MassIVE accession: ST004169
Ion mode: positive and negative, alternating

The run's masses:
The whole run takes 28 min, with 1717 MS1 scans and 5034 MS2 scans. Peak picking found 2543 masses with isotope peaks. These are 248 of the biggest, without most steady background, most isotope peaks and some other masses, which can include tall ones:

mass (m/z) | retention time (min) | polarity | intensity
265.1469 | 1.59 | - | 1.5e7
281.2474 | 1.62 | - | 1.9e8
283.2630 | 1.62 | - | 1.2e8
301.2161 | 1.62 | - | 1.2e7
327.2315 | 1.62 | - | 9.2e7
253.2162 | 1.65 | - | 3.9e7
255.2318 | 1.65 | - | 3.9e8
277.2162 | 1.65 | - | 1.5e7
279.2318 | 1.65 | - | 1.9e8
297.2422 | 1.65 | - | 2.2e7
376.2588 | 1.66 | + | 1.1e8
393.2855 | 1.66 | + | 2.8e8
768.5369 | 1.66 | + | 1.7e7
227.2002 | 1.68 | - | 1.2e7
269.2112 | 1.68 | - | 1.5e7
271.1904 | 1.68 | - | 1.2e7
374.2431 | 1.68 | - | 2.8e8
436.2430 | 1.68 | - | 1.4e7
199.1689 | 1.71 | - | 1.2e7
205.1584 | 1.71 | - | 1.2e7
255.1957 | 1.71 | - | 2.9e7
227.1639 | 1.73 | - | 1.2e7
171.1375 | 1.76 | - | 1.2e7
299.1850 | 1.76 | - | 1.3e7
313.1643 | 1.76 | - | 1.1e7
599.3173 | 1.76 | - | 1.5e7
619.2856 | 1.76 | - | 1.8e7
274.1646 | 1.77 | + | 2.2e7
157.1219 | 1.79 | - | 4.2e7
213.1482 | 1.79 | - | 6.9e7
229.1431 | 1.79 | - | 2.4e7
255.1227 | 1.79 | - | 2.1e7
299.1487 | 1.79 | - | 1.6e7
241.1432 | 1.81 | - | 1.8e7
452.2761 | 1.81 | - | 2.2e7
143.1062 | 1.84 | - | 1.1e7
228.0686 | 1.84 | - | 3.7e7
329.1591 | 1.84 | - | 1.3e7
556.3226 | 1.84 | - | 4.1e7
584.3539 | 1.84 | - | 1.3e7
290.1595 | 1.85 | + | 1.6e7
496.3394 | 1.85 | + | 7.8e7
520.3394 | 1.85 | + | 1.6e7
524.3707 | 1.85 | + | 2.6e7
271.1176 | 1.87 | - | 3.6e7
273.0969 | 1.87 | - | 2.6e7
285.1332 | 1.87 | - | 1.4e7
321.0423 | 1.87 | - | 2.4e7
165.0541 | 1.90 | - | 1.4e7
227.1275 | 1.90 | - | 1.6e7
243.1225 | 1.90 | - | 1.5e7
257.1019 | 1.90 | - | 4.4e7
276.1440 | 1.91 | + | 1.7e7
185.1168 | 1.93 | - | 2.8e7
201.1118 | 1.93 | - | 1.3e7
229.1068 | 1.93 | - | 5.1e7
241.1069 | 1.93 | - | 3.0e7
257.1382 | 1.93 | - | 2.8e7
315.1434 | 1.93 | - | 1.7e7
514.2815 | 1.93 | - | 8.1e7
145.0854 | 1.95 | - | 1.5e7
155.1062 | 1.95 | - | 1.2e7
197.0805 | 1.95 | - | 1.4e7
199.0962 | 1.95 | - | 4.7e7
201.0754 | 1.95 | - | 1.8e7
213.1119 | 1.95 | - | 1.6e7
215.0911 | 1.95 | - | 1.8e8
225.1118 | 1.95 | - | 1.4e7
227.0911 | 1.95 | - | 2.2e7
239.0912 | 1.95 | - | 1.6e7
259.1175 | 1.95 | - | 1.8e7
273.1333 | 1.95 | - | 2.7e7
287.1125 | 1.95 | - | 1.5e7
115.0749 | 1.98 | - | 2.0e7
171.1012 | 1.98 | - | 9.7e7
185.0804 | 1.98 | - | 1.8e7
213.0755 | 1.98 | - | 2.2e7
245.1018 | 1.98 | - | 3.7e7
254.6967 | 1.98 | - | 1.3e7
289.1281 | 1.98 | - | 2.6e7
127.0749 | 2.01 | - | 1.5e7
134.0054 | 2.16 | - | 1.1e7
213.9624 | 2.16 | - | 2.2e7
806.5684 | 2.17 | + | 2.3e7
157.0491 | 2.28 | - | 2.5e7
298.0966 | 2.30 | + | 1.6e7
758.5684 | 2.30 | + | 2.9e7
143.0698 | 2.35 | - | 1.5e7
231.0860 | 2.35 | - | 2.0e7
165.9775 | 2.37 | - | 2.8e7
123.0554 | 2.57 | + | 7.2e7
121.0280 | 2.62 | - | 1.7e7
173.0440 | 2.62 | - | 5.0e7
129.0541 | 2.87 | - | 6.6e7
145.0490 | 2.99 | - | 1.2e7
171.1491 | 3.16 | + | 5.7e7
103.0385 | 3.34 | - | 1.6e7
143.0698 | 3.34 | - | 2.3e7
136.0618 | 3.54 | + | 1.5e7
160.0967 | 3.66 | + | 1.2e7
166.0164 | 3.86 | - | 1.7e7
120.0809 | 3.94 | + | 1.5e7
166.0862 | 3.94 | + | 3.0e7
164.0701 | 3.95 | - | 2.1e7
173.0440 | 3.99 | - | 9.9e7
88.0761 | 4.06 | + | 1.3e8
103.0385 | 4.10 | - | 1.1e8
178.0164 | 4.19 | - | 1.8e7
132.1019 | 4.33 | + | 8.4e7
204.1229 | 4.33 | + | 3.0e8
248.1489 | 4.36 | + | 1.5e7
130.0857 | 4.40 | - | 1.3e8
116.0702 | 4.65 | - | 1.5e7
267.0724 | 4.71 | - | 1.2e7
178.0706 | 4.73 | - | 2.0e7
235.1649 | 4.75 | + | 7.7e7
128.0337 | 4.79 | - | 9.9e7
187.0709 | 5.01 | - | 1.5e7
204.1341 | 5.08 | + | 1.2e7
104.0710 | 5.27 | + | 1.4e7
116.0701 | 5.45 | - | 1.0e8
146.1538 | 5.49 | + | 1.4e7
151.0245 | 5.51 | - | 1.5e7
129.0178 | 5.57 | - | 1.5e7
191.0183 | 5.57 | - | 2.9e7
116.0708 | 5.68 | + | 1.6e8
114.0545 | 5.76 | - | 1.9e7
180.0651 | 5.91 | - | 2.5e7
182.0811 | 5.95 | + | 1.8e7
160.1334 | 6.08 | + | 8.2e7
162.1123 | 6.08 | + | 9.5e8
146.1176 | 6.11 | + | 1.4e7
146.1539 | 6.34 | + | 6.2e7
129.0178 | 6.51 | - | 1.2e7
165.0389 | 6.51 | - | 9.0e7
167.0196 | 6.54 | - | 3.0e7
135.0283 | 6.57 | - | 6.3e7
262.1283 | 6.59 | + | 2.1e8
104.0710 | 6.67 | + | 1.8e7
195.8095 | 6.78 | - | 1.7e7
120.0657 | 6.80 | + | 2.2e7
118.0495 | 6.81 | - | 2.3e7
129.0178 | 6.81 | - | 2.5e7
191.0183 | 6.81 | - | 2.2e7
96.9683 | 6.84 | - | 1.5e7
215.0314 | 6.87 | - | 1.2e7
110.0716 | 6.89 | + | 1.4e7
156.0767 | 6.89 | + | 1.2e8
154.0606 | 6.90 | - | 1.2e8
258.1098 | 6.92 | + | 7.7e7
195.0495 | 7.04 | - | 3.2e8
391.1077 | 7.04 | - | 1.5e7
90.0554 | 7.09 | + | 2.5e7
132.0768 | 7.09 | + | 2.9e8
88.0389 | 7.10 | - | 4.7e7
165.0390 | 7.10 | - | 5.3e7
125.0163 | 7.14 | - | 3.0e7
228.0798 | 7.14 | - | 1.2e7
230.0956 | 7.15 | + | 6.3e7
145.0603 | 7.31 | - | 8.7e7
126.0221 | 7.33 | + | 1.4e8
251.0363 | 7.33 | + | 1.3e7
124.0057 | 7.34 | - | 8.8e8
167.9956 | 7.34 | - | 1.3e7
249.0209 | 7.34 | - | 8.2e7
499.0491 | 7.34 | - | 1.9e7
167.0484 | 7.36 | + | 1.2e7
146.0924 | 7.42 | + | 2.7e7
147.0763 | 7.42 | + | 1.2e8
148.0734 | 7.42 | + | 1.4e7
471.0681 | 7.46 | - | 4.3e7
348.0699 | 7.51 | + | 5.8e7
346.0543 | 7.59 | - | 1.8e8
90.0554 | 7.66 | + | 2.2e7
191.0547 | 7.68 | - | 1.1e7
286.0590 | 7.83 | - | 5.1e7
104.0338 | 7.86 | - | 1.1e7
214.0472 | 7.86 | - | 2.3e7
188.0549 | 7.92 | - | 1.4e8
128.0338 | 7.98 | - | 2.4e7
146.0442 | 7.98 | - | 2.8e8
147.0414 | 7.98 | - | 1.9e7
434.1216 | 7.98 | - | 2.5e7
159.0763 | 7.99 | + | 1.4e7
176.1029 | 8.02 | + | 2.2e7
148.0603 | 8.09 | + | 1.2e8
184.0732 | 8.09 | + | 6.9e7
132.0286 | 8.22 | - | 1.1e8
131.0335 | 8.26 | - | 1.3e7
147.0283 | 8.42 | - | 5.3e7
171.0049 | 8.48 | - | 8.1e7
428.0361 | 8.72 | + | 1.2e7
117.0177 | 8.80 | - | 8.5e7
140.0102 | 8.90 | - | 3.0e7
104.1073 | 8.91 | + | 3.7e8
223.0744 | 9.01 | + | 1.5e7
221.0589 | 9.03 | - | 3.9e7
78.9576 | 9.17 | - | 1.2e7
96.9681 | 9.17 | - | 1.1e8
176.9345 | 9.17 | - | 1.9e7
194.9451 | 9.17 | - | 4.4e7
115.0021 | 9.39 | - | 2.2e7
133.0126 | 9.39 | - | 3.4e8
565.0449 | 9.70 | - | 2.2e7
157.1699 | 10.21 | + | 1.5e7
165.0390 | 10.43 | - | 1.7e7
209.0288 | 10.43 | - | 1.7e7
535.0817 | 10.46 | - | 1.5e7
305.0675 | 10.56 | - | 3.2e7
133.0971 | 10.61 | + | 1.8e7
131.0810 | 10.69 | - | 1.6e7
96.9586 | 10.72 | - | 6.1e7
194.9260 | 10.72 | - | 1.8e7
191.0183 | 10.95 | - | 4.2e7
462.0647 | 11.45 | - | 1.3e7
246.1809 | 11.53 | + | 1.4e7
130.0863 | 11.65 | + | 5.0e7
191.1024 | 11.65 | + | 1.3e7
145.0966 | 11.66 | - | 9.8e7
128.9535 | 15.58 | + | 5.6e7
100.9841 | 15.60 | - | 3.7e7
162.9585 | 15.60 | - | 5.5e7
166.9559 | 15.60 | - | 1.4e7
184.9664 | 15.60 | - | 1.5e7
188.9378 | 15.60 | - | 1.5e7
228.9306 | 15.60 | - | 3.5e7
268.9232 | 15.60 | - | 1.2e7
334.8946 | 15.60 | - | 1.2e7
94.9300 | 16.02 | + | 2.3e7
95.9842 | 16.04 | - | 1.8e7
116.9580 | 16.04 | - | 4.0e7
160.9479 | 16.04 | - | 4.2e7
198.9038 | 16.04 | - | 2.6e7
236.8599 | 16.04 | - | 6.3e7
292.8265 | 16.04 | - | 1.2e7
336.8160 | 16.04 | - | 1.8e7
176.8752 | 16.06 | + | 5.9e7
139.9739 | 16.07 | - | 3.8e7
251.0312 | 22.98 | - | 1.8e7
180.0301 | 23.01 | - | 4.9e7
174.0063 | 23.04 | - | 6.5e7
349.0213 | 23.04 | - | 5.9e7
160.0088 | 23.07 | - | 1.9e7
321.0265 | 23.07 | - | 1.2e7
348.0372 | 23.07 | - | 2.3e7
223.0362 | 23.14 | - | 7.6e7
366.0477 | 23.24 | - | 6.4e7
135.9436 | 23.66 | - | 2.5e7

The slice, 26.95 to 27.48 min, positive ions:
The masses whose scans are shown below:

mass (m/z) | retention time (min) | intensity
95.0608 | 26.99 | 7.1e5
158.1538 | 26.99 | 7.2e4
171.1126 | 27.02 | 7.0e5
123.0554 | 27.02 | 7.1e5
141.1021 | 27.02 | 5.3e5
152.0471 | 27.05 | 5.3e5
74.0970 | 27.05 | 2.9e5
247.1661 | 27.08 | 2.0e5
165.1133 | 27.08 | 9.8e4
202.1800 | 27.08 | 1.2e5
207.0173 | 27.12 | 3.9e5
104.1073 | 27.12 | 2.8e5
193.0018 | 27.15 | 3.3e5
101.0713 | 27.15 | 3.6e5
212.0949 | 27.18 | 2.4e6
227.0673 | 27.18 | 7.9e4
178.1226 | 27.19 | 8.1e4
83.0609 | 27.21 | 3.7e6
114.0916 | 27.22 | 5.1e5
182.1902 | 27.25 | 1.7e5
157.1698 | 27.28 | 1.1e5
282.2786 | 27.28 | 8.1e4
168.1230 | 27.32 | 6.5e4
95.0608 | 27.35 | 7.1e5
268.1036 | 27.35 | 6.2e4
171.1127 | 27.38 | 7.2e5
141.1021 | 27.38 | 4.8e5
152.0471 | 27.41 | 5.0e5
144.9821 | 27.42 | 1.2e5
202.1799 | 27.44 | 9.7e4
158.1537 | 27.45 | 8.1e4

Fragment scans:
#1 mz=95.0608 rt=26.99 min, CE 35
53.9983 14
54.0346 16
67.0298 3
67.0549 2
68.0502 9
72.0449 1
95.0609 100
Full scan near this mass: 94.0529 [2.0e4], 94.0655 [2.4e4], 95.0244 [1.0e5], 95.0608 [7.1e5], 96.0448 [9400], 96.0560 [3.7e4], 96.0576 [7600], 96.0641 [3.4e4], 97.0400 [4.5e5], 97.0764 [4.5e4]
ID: Ion formula C5H7N2+; adduct and structure open. Confidence 1.00.
Assigned peaks:
- 54.0346 C3H4N+ loss of C2H3N
- 67.0298 C3H3N2+ loss of C2H4
- 68.0502 C4H6N+ loss of HCN
- 95.0609 C5H7N2+ (precursor)

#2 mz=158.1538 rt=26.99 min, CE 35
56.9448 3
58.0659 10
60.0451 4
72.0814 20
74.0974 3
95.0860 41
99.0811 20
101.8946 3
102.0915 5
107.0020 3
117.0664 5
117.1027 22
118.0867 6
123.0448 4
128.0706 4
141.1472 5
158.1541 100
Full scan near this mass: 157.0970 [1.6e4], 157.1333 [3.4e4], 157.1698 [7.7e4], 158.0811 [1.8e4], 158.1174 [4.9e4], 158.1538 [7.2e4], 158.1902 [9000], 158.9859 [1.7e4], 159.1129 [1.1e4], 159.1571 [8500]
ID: Ion formula C9H20NO+; adduct and structure open. Confidence 0.92.
Assigned peaks:
- 58.0659 C3H8N+ loss of C6H12O
- 60.0451 C2H6NO+ loss of C7H14
- 72.0814 C4H10N+ loss of C5H10O
- 74.0974 C4H12N+ loss of C5H8O
- 95.0860 C7H11+
- 99.0811 C6H11O+ loss of C3H9N
- 102.0915 C5H12NO+ loss of C4H8
- 158.1541 C9H20NO+ (precursor)

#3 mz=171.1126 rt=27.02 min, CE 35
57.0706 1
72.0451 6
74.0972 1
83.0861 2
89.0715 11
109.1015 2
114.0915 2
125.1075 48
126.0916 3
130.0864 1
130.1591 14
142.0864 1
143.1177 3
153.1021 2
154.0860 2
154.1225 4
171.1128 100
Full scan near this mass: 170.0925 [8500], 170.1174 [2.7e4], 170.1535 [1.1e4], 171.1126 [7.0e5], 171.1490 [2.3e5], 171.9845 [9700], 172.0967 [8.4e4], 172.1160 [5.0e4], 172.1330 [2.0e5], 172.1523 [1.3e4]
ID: Ion formula C8H15N2O2+; adduct and structure open. Confidence 0.99.
Assigned peaks:
- 72.0451 C3H6NO+ loss of C5H9NO
- 89.0715 C3H9N2O+ loss of C5H6O
- 114.0915 C6H12NO+ loss of C2H3NO
- 125.1075 C7H13N2+ loss of CH2O2
- 126.0916 C7H12NO+ loss of CH3NO
- 143.1177 C7H15N2O+ loss of CO
- 171.1128 C8H15N2O2+ (precursor)

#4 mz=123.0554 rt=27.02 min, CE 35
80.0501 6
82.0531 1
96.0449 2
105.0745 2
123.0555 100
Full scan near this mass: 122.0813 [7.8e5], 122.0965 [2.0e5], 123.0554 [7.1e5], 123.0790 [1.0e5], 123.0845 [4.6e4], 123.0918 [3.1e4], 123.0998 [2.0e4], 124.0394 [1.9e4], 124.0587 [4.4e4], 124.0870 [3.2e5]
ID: [M+H]+ of C6H6N2O; a weak lead is Nicotinamide, NC(=O)c1cccnc1 or something close to it. Confidence 0.53. Likely class: Pyridines and derivatives.
Candidates for C6H6N2O [M+H]+, with the chance of each:
- Nicotinamide, NC(=O)c1cccnc1 0.45
- Isonicotinamide, NC(=O)c1ccncc1 0.03
- other 0.52
Assigned peaks:
- 80.0501 C5H6N+ loss of HNCO
- 96.0449 C5H6NO+ loss of HCN
- 123.0555 C6H7N2O+ (precursor)

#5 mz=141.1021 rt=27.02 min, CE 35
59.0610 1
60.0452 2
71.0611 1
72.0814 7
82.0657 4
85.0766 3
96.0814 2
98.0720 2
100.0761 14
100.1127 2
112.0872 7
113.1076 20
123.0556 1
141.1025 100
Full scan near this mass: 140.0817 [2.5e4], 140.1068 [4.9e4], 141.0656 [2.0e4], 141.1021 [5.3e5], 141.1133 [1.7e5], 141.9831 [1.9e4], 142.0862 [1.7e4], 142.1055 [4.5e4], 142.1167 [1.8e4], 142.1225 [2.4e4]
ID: Ion formula C7H13N2O+; adduct and structure open. Confidence 0.99.
Assigned peaks:
- 59.0610 C2H7N2+ loss of C5H6O
- 60.0452 C2H6NO+ loss of C5H7N
- 71.0611 C3H7N2+ loss of C4H6O
- 72.0814 C4H10N+ loss of C3H3NO
- 82.0657 C5H8N+ loss of C2H5NO
- 85.0766 C4H9N2+ loss of C3H4O
- 96.0814 C6H10N+ loss of CH3NO
- 100.0761 C5H10NO+ loss of C2H3N
- 113.1076 C6H13N2+ loss of CO
- 141.1025 C7H13N2O+ (precursor)

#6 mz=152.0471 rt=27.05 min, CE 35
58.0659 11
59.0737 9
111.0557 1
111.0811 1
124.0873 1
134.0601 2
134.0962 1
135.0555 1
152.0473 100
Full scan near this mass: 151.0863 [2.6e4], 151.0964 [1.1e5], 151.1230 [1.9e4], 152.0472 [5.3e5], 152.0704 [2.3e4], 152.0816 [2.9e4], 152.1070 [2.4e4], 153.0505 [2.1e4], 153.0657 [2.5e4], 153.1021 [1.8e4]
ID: [M+K]+ of C6H11NO; best candidate, uncertain: Caprolactam, OC1=NCCCCC1. This ion alone may not settle the call. Confidence 0.66.
Assigned peaks:
- 58.0659 C3H8N+ loss of C3H3KO
- 152.0473 C6H11KNO+ (precursor)

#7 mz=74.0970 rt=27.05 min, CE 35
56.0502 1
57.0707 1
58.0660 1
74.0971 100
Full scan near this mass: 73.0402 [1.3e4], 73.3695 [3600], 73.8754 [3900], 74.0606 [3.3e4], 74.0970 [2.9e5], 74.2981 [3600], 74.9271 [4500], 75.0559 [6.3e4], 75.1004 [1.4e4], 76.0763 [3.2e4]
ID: Ion formula C4H12N+; adduct and structure open. Confidence 0.90. Likely class: Organonitrogen compounds.
Candidates for C4H11N [M+H]+, with the chance of each:
- N-Butylamine, CCCCN 0.16
- Isobutylamine, CC(C)CN 0.16
- Sec-Butylamine, CCC(C)N 0.10
- Diethylamine, CCNCC 0.07
- Tert-Butylamine, CC(C)(C)N 0.05
- other 0.46
Assigned peaks:
- 57.0707 C4H9+ loss of NH3
- 58.0660 C3H8N+ loss of CH4
- 74.0971 C4H12N+ (precursor)

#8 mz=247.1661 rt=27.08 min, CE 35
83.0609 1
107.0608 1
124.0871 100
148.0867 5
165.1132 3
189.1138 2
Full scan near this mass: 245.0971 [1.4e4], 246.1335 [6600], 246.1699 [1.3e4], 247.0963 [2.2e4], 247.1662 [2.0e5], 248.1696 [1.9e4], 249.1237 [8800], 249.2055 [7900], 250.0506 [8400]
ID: Ion formula probably C12H19N6+. Confidence 0.74.
Assigned peaks:
- 124.0871 C6H10N3+ loss of C6H9N3
- 148.0867 C8H10N3+ loss of C4H9N3

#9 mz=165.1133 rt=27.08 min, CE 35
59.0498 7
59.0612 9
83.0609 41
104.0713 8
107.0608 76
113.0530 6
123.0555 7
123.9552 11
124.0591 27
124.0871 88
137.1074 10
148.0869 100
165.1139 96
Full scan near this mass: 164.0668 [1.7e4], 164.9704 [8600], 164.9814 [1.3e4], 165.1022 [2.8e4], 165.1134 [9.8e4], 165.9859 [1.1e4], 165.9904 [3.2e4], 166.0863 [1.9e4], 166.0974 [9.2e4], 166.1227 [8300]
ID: Ion formula C8H13N4+; adduct and structure open. Confidence 1.00.
Assigned peaks:
- 59.0612 C2H7N2+ loss of C6H6N2
- 83.0609 C4H7N2+ loss of C4H6N2
- 107.0608 C6H7N2+ loss of C2H6N2
- 124.0871 C6H10N3+ loss of C2H3N
- 148.0869 C8H10N3+ loss of NH3
- 165.1139 C8H13N4+ (precursor)

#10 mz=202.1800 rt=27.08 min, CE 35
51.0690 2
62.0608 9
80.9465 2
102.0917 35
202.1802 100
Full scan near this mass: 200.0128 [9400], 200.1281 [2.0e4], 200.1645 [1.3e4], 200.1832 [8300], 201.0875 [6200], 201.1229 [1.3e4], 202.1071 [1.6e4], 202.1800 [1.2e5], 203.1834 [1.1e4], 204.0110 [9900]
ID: Ion formula C11H24NO2+; adduct and structure open. Confidence 0.99.
Assigned peaks:
- 62.0608 C2H8NO+ loss of C9H16O
- 102.0917 C5H12NO+ loss of C6H12O
- 202.1802 C11H24NO2+ (precursor)

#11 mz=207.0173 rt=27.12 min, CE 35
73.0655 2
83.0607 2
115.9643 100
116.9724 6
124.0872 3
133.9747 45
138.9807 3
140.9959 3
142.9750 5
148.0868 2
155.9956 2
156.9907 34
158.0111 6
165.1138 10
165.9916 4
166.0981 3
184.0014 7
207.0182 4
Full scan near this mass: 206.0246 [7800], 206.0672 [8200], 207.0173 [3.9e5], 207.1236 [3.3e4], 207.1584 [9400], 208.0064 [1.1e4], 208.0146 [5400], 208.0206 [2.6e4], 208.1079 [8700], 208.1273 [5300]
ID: Reads as inorganic or metal-containing ion. A better scan would help confirm this. Confidence 0.78.

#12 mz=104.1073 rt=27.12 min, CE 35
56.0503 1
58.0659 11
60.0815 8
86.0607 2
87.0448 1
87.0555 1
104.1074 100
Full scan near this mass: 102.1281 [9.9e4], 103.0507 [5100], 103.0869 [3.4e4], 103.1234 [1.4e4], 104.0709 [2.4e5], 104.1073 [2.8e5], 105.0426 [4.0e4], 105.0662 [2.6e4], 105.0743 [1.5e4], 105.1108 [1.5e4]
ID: [M]+ of C5H14NO; a weak lead is Choline, C[N+](C)(C)CCO or something close to it. Confidence 0.60. Likely class: Organonitrogen compounds.
Candidates for C5H14NO [M]+, with the chance of each:
- Choline, C[N+](C)(C)CCO 0.45
- other 0.55
Assigned peaks:
- 56.0503 C3H6N+
- 58.0659 C3H8N+ loss of C2H6O
- 60.0815 C3H10N+ loss of C2H4O
- 104.1074 C5H14NO+ (precursor)

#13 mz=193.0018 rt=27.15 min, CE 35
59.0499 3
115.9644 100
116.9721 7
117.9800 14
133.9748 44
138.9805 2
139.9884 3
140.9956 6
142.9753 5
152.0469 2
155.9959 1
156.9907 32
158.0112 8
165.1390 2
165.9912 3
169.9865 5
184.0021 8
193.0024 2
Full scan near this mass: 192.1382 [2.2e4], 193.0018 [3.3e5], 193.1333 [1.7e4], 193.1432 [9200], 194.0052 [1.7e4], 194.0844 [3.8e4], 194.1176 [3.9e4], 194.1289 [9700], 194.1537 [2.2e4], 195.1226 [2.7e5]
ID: Reads as inorganic or metal-containing ion. Confidence 0.80.

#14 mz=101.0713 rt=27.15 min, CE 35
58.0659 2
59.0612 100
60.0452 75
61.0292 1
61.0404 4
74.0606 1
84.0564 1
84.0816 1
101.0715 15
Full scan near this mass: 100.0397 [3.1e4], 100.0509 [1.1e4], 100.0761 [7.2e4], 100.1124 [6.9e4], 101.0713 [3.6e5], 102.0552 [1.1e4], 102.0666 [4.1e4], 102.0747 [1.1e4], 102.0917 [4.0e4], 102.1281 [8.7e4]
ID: Ion formula C4H9N2O+; adduct and structure open. Confidence 1.00.
Assigned peaks:
- 59.0612 C2H7N2+ loss of C2H2O
- 60.0452 C2H6NO+ loss of C2H3N
- 101.0715 C4H9N2O+ (precursor)

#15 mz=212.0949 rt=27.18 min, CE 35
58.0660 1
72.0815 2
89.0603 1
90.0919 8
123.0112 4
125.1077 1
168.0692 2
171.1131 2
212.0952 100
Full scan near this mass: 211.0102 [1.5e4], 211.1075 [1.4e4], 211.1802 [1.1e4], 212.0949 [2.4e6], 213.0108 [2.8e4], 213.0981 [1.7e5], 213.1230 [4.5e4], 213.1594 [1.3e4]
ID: Ion formula C7H18NO4S+; adduct and structure open. Confidence 1.00. Likely class: Organic sulfonic acids and derivatives.
Assigned peaks:
- 58.0660 C3H8N+ loss of C4H10O4S
- 72.0815 C4H10N+ loss of C3H8O4S
- 89.0603 C4H9O2+ loss of C3H9NO2S
- 90.0919 C4H12NO+ loss of C3H6O3S
- 123.0112 C3H7O3S+ loss of C4H11NO
- 168.0692 C5H14NO3S+ loss of C2H4O
- 212.0952 C7H18NO4S+ (precursor)

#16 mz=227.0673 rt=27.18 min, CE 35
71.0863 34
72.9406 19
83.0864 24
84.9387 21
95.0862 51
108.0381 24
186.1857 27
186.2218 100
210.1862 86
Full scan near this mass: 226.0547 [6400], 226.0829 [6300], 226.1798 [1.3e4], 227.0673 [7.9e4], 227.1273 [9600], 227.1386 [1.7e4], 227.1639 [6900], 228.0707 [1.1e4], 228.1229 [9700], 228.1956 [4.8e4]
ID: Low-mass fragments fit 83.0864 C6H11+, 71.0863 C5H11+. No confident formula. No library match.

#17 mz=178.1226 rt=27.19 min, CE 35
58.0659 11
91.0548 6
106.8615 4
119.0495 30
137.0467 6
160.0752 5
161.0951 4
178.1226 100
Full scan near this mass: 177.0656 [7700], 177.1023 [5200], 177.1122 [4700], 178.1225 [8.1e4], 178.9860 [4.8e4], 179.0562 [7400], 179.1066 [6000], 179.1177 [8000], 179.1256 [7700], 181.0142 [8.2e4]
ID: Ion formula C11H16NO+; adduct and structure open. Confidence 1.00.
Candidates for C11H16NO [M]+, with the chance of each:
- (3-formylphenyl)methyl-trimethylazanium, C[N+](C)(C)Cc1cccc(C=O)c1 0.17
- (2-formylphenyl)methyl-trimethylazanium, C[N+](C)(C)Cc1ccccc1C=O 0.17
- trimethyl(phenacyl)azanium, C[N+](C)(C)CC(=O)c1ccccc1 0.16
- (4-formylphenyl)methyl-trimethylazanium, C[N+](C)(C)Cc1ccc(C=O)cc1 0.04
- other 0.46
Assigned peaks:
- 58.0659 C3H8N+ loss of C8H8O
- 91.0548 C7H7+ loss of C4H9NO
- 119.0495 C8H7O+ loss of C3H9N
- 161.0951 C11H13O+ loss of NH3
- 178.1226 C11H16NO+ (precursor)

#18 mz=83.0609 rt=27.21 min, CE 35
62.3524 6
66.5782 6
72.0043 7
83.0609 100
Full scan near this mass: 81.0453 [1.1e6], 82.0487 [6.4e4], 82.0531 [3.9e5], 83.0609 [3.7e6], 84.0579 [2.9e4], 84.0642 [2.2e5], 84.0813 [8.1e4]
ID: Ion formula probably C4H7N2+. This ion alone may not settle the call.

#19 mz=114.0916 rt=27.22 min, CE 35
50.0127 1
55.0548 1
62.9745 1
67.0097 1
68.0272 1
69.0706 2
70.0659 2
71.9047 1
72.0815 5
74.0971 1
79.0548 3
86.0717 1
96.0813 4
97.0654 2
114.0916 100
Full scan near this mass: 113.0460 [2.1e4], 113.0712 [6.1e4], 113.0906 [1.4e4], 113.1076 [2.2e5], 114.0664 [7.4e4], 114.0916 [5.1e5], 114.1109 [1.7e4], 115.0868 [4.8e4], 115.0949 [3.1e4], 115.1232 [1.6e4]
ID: Ion formula C6H12NO+; adduct and structure open. Confidence 0.99.
Assigned peaks:
- 55.0548 C4H7+ loss of C2H5NO
- 69.0706 C5H9+ loss of CH3NO
- 70.0659 C4H8N+ loss of C2H4O
- 72.0815 C4H10N+ loss of C2H2O
- 79.0548 C6H7+ loss of H2O + NH3
- 96.0813 C6H10N+ loss of H2O
- 97.0654 C6H9O+ loss of NH3
- 114.0916 C6H12NO+ (precursor)

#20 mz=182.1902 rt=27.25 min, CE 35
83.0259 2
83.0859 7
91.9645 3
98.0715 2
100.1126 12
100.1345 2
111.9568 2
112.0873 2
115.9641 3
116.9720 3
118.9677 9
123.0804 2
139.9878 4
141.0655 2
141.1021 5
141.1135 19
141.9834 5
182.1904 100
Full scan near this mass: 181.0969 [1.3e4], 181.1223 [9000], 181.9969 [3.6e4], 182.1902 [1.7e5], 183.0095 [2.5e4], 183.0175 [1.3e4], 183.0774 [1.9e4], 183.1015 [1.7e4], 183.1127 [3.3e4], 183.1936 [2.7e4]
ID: Ion formula probably C12H24N+.

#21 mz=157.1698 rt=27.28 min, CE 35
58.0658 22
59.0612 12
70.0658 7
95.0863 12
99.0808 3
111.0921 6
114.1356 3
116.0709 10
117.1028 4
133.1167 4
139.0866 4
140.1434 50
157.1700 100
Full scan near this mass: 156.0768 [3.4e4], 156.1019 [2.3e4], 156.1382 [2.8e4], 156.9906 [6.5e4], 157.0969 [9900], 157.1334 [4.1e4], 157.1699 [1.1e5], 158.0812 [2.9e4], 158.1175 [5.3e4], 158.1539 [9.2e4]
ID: Ion C9H21N2+, likely [M+H]+ of C9H20N2; structure open. Confidence 0.85. The spectrum may be mixed.
Assigned peaks:
- 58.0658 C3H8N+ loss of C6H13N
- 59.0612 C2H7N2+ loss of C7H14
- 70.0658 C4H8N+ loss of C5H13N
- 140.1434 C9H18N+ loss of NH3
- 157.1700 C9H21N2+ (precursor)

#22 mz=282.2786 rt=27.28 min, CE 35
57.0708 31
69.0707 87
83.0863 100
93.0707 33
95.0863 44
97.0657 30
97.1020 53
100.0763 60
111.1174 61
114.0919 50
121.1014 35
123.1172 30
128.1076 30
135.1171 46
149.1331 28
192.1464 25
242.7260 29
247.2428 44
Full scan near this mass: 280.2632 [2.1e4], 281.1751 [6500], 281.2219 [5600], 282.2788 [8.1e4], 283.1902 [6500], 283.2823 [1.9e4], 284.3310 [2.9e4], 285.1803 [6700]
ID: Ion C18H36NO+, likely [M+H]+ of C18H35NO; structure open. Confidence 0.72. Likely class: Fatty Acyls.
Assigned peaks:
- 57.0708 C4H9+
- 69.0707 C5H9+
- 83.0863 C6H11+ loss of C12H25NO
- 93.0707 C7H9+
- 95.0863 C7H11+ loss of C11H25NO
- 97.0657 C6H9O+ loss of C12H27N
- 97.1020 C7H13+ loss of C11H23NO
- 100.0763 C5H10NO+ loss of C13H26
- 111.1174 C8H15+ loss of C10H21NO
- 114.0919 C6H12NO+ loss of C12H24
- 121.1014 C9H13+
- 123.1172 C9H15+ loss of C9H21NO
- 128.1076 C7H14NO+ loss of C11H22
- 135.1171 C10H15+
- 149.1331 C11H17+
- 247.2428 C18H31+ loss of H2O + NH3

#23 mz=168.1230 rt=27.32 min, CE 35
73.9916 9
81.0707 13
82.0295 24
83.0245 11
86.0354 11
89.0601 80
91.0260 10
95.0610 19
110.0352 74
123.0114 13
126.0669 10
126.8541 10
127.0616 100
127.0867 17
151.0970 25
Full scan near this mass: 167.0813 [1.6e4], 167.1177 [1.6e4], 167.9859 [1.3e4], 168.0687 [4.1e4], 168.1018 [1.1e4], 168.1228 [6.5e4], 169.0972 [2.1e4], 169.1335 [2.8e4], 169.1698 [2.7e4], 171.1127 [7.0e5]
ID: Ion formula C6H18NO4+; adduct and structure open. The spectrum may be mixed.

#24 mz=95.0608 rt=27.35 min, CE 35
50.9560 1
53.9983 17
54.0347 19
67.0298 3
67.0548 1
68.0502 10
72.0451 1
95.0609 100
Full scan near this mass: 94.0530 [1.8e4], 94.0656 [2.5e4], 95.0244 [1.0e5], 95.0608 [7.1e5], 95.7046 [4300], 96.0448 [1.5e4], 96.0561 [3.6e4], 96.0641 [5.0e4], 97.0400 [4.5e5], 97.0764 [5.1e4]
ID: Ion formula C5H7N2+; adduct and structure open. Confidence 1.00.
Assigned peaks:
- 54.0347 C3H4N+ loss of C2H3N
- 67.0298 C3H3N2+ loss of C2H4
- 68.0502 C4H6N+ loss of HCN
- 95.0609 C5H7N2+ (precursor)

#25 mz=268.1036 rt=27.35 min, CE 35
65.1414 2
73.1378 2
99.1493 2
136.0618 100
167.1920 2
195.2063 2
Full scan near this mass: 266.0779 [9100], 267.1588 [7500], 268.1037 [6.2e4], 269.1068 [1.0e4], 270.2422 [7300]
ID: Ion formula C10H14N5O4+; adduct and structure open. Confidence 0.98.
Candidates for C10H13N5O4 [M+H]+, with the chance of each:
- Adenosine, Nc1ncnc2c1ncn2C1OC(CO)C(O)C1O 0.27
- 2-(hydroxymethyl)-5-(2-imino-1H-purin-9-yl)oxolane-3,4-diol, N=c1nc2c(c[nH]1)ncn2C1OC(CO)C(O)C1O 0.03
- other 0.70
Assigned peaks:
- 136.0618 C5H6N5+ loss of C5H8O4

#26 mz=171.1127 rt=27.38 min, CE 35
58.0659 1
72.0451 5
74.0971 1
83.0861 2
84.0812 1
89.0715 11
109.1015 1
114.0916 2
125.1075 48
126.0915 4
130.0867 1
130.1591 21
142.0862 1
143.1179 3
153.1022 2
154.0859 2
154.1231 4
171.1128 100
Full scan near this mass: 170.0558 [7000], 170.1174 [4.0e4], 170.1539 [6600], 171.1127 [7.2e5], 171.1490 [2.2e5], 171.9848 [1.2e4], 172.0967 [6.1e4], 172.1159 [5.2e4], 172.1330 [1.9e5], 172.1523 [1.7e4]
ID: Ion formula C8H15N2O2+; adduct and structure open. Confidence 0.99.
Assigned peaks:
- 72.0451 C3H6NO+ loss of C5H9NO
- 83.0861 C6H11+ loss of C2H4N2O2
- 89.0715 C3H9N2O+ loss of C5H6O
- 114.0916 C6H12NO+ loss of C2H3NO
- 125.1075 C7H13N2+ loss of CH2O2
- 126.0915 C7H12NO+ loss of CH3NO
- 143.1179 C7H15N2O+ loss of CO
- 171.1128 C8H15N2O2+ (precursor)

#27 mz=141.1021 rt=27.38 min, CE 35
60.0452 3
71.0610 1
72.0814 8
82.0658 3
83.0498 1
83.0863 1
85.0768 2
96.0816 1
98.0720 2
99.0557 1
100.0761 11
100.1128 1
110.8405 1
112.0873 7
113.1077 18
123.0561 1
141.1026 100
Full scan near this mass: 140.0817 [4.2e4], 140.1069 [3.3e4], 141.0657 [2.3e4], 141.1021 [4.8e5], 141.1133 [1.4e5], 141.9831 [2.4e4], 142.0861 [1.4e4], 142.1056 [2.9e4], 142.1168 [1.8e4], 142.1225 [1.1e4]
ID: Ion formula C7H13N2O+; adduct and structure open. Confidence 0.99.
Assigned peaks:
- 60.0452 C2H6NO+ loss of C5H7N
- 72.0814 C4H10N+ loss of C3H3NO
- 82.0658 C5H8N+ loss of C2H5NO
- 85.0768 C4H9N2+ loss of C3H4O
- 96.0816 C6H10N+ loss of CH3NO
- 100.0761 C5H10NO+ loss of C2H3N
- 113.1077 C6H13N2+ loss of CO
- 141.1026 C7H13N2O+ (precursor)

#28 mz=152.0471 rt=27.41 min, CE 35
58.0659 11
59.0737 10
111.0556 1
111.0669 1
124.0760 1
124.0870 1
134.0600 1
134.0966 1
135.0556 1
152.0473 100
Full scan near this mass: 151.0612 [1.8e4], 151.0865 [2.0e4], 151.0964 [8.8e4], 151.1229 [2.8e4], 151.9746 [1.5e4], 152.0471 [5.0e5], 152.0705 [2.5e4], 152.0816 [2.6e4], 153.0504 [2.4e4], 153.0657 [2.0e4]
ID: Ion formula C6H11KNO+; adduct and structure open. This ion alone may not settle the call. Confidence 0.97.
Assigned peaks:
- 58.0659 C3H8N+ loss of C3H3KO
- 152.0473 C6H11KNO+ (precursor)

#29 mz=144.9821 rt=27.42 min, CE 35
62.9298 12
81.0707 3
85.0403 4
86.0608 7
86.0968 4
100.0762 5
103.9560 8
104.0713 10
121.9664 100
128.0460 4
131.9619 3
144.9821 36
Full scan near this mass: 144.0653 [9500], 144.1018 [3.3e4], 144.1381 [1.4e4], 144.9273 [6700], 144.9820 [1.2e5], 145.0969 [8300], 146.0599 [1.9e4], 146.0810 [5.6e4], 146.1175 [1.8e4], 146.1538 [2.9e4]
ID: Reads as inorganic or metal-containing ion. Confidence 0.80.

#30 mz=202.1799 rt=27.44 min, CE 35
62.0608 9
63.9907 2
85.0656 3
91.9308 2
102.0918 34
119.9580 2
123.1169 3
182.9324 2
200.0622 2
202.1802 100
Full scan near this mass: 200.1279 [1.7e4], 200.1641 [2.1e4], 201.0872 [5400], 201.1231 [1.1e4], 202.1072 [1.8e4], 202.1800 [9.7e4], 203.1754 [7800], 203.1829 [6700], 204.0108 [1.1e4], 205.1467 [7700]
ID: [M+H]+ of C11H23NO2; a weak lead is 4-Hydroxy-1-(2-hydroxyethyl)-2,2,6,6-tetramethylpiperidine, CC1(C)CC(O)CC(C)(C)N1CCO or something close to it. Confidence 0.52. Likely class: Piperidines.
Candidates for C11H23NO2 [M+H]+, with the chance of each:
- 4-Hydroxy-1-(2-hydroxyethyl)-2,2,6,6-tetramethylpiperidine, CC1(C)CC(O)CC(C)(C)N1CCO 0.39
- 1-(2-hydroxyethyl)-2,2,5,6-tetramethylpiperidin-4-ol, CC1C(O)CC(C)(C)N(CCO)C1C 0.04
- 1-(2-hydroxyethyl)-2,2,5,5-tetramethylpiperidin-4-ol, CC1(C)CN(CCO)C(C)(C)CC1O 0.04
- other 0.53
Assigned peaks:
- 62.0608 C2H8NO+ loss of C9H16O
- 85.0656 C5H9O+ loss of C6H15NO
- 102.0918 C5H12NO+ loss of C6H12O
- 123.1169 C9H15+
- 202.1802 C11H24NO2+ (precursor)

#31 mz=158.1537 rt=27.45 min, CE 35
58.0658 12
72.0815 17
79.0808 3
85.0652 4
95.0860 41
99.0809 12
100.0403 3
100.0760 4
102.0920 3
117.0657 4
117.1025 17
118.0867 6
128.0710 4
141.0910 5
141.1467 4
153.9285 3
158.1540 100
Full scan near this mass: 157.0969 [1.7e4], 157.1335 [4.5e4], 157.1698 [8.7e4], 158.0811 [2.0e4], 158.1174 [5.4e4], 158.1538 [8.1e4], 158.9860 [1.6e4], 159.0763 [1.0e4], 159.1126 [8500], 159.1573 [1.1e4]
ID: Ion C9H20NO+, likely [M+H]+ of C9H19NO; structure open. Confidence 0.71. The spectrum may be mixed.
Assigned peaks:
- 58.0658 C3H8N+ loss of C6H12O
- 72.0815 C4H10N+ loss of C5H10O
- 85.0652 C5H9O+ loss of C4H11N
- 95.0860 C7H11+
- 99.0809 C6H11O+ loss of C3H9N
- 100.0760 C5H10NO+ loss of C4H10
- 102.0920 C5H12NO+ loss of C4H8
- 158.1540 C9H20NO+ (precursor)

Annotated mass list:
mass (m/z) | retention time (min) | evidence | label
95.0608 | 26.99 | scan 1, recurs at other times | C5H7N2+ (perhaps background, or a peak's tail)
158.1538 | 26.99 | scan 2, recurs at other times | C9H20NO+ (perhaps background, or a peak's tail)
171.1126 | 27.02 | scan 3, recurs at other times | C8H15N2O2+ (perhaps background, or a peak's tail)
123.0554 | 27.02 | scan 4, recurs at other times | tentatively Nicotinamide or an isomer, C6H6N2O [M+H]+ (perhaps background, or a peak's tail)
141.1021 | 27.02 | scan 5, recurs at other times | C7H13N2O+ (perhaps background, or a peak's tail)
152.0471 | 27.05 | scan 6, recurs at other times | tentatively Caprolactam, C6H11NO [M+K]+, usually a lab contaminant (perhaps background, or a peak's tail)
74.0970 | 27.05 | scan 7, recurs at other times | C4H12N+ (perhaps background, or a peak's tail)
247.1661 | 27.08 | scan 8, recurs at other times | tentatively C12H19N6+ (perhaps background, or a peak's tail)
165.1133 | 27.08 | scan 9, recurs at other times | C8H13N4+ (perhaps background, or a peak's tail)
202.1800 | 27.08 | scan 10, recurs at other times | C11H24NO2+ (perhaps background, or a peak's tail)
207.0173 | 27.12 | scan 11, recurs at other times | probably an inorganic or metal-containing ion (perhaps background, or a peak's tail)
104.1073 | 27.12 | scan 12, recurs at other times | tentatively Choline or an isomer, C5H14NO [M]+ (perhaps background, or a peak's tail)
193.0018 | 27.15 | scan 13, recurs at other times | probably an inorganic or metal-containing ion (perhaps background, or a peak's tail)
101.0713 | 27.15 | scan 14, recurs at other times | C4H9N2O+ (perhaps background, or a peak's tail)
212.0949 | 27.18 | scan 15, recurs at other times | C7H18NO4S+ (perhaps background, or a peak's tail)
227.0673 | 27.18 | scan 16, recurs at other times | unknown (perhaps background, or a peak's tail)
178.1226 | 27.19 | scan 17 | C11H16NO+
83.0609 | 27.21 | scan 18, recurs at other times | tentatively C4H7N2+ (perhaps background, or a peak's tail)
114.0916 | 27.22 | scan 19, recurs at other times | C6H12NO+ (perhaps background, or a peak's tail)
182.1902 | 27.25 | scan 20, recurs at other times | tentatively C12H24N+ (perhaps background, or a peak's tail)
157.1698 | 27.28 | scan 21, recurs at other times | probably C9H20N2 [M+H]+ (the spectrum may be mixed) (perhaps background, or a peak's tail)
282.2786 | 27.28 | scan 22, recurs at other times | probably C18H35NO [M+H]+ (perhaps background, or a peak's tail)
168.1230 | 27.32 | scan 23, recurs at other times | probably C6H18NO4+ (the spectrum may be mixed) (perhaps background, or a peak's tail)
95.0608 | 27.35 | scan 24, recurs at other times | C5H7N2+ (perhaps background, or a peak's tail)
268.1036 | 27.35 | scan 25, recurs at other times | C10H14N5O4+ (perhaps background, or a peak's tail)
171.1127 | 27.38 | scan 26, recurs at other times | C8H15N2O2+ (perhaps background, or a peak's tail)
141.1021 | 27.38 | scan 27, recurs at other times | C7H13N2O+ (perhaps background, or a peak's tail)
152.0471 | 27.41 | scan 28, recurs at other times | probably C6H11KNO+ (perhaps background, or a peak's tail)
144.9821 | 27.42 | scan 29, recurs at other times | probably an inorganic or metal-containing ion (perhaps background, or a peak's tail)
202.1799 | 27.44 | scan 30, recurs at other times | tentatively 4-Hydroxy-1-(2-hydroxyethyl)-2,2,6,6-tetramethylpiperidine or an isomer, C11H23NO2 [M+H]+, usually a lab contaminant (perhaps background, or a peak's tail)
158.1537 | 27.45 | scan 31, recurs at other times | probably C9H19NO [M+H]+ (the spectrum may be mixed) (perhaps background, or a peak's tail)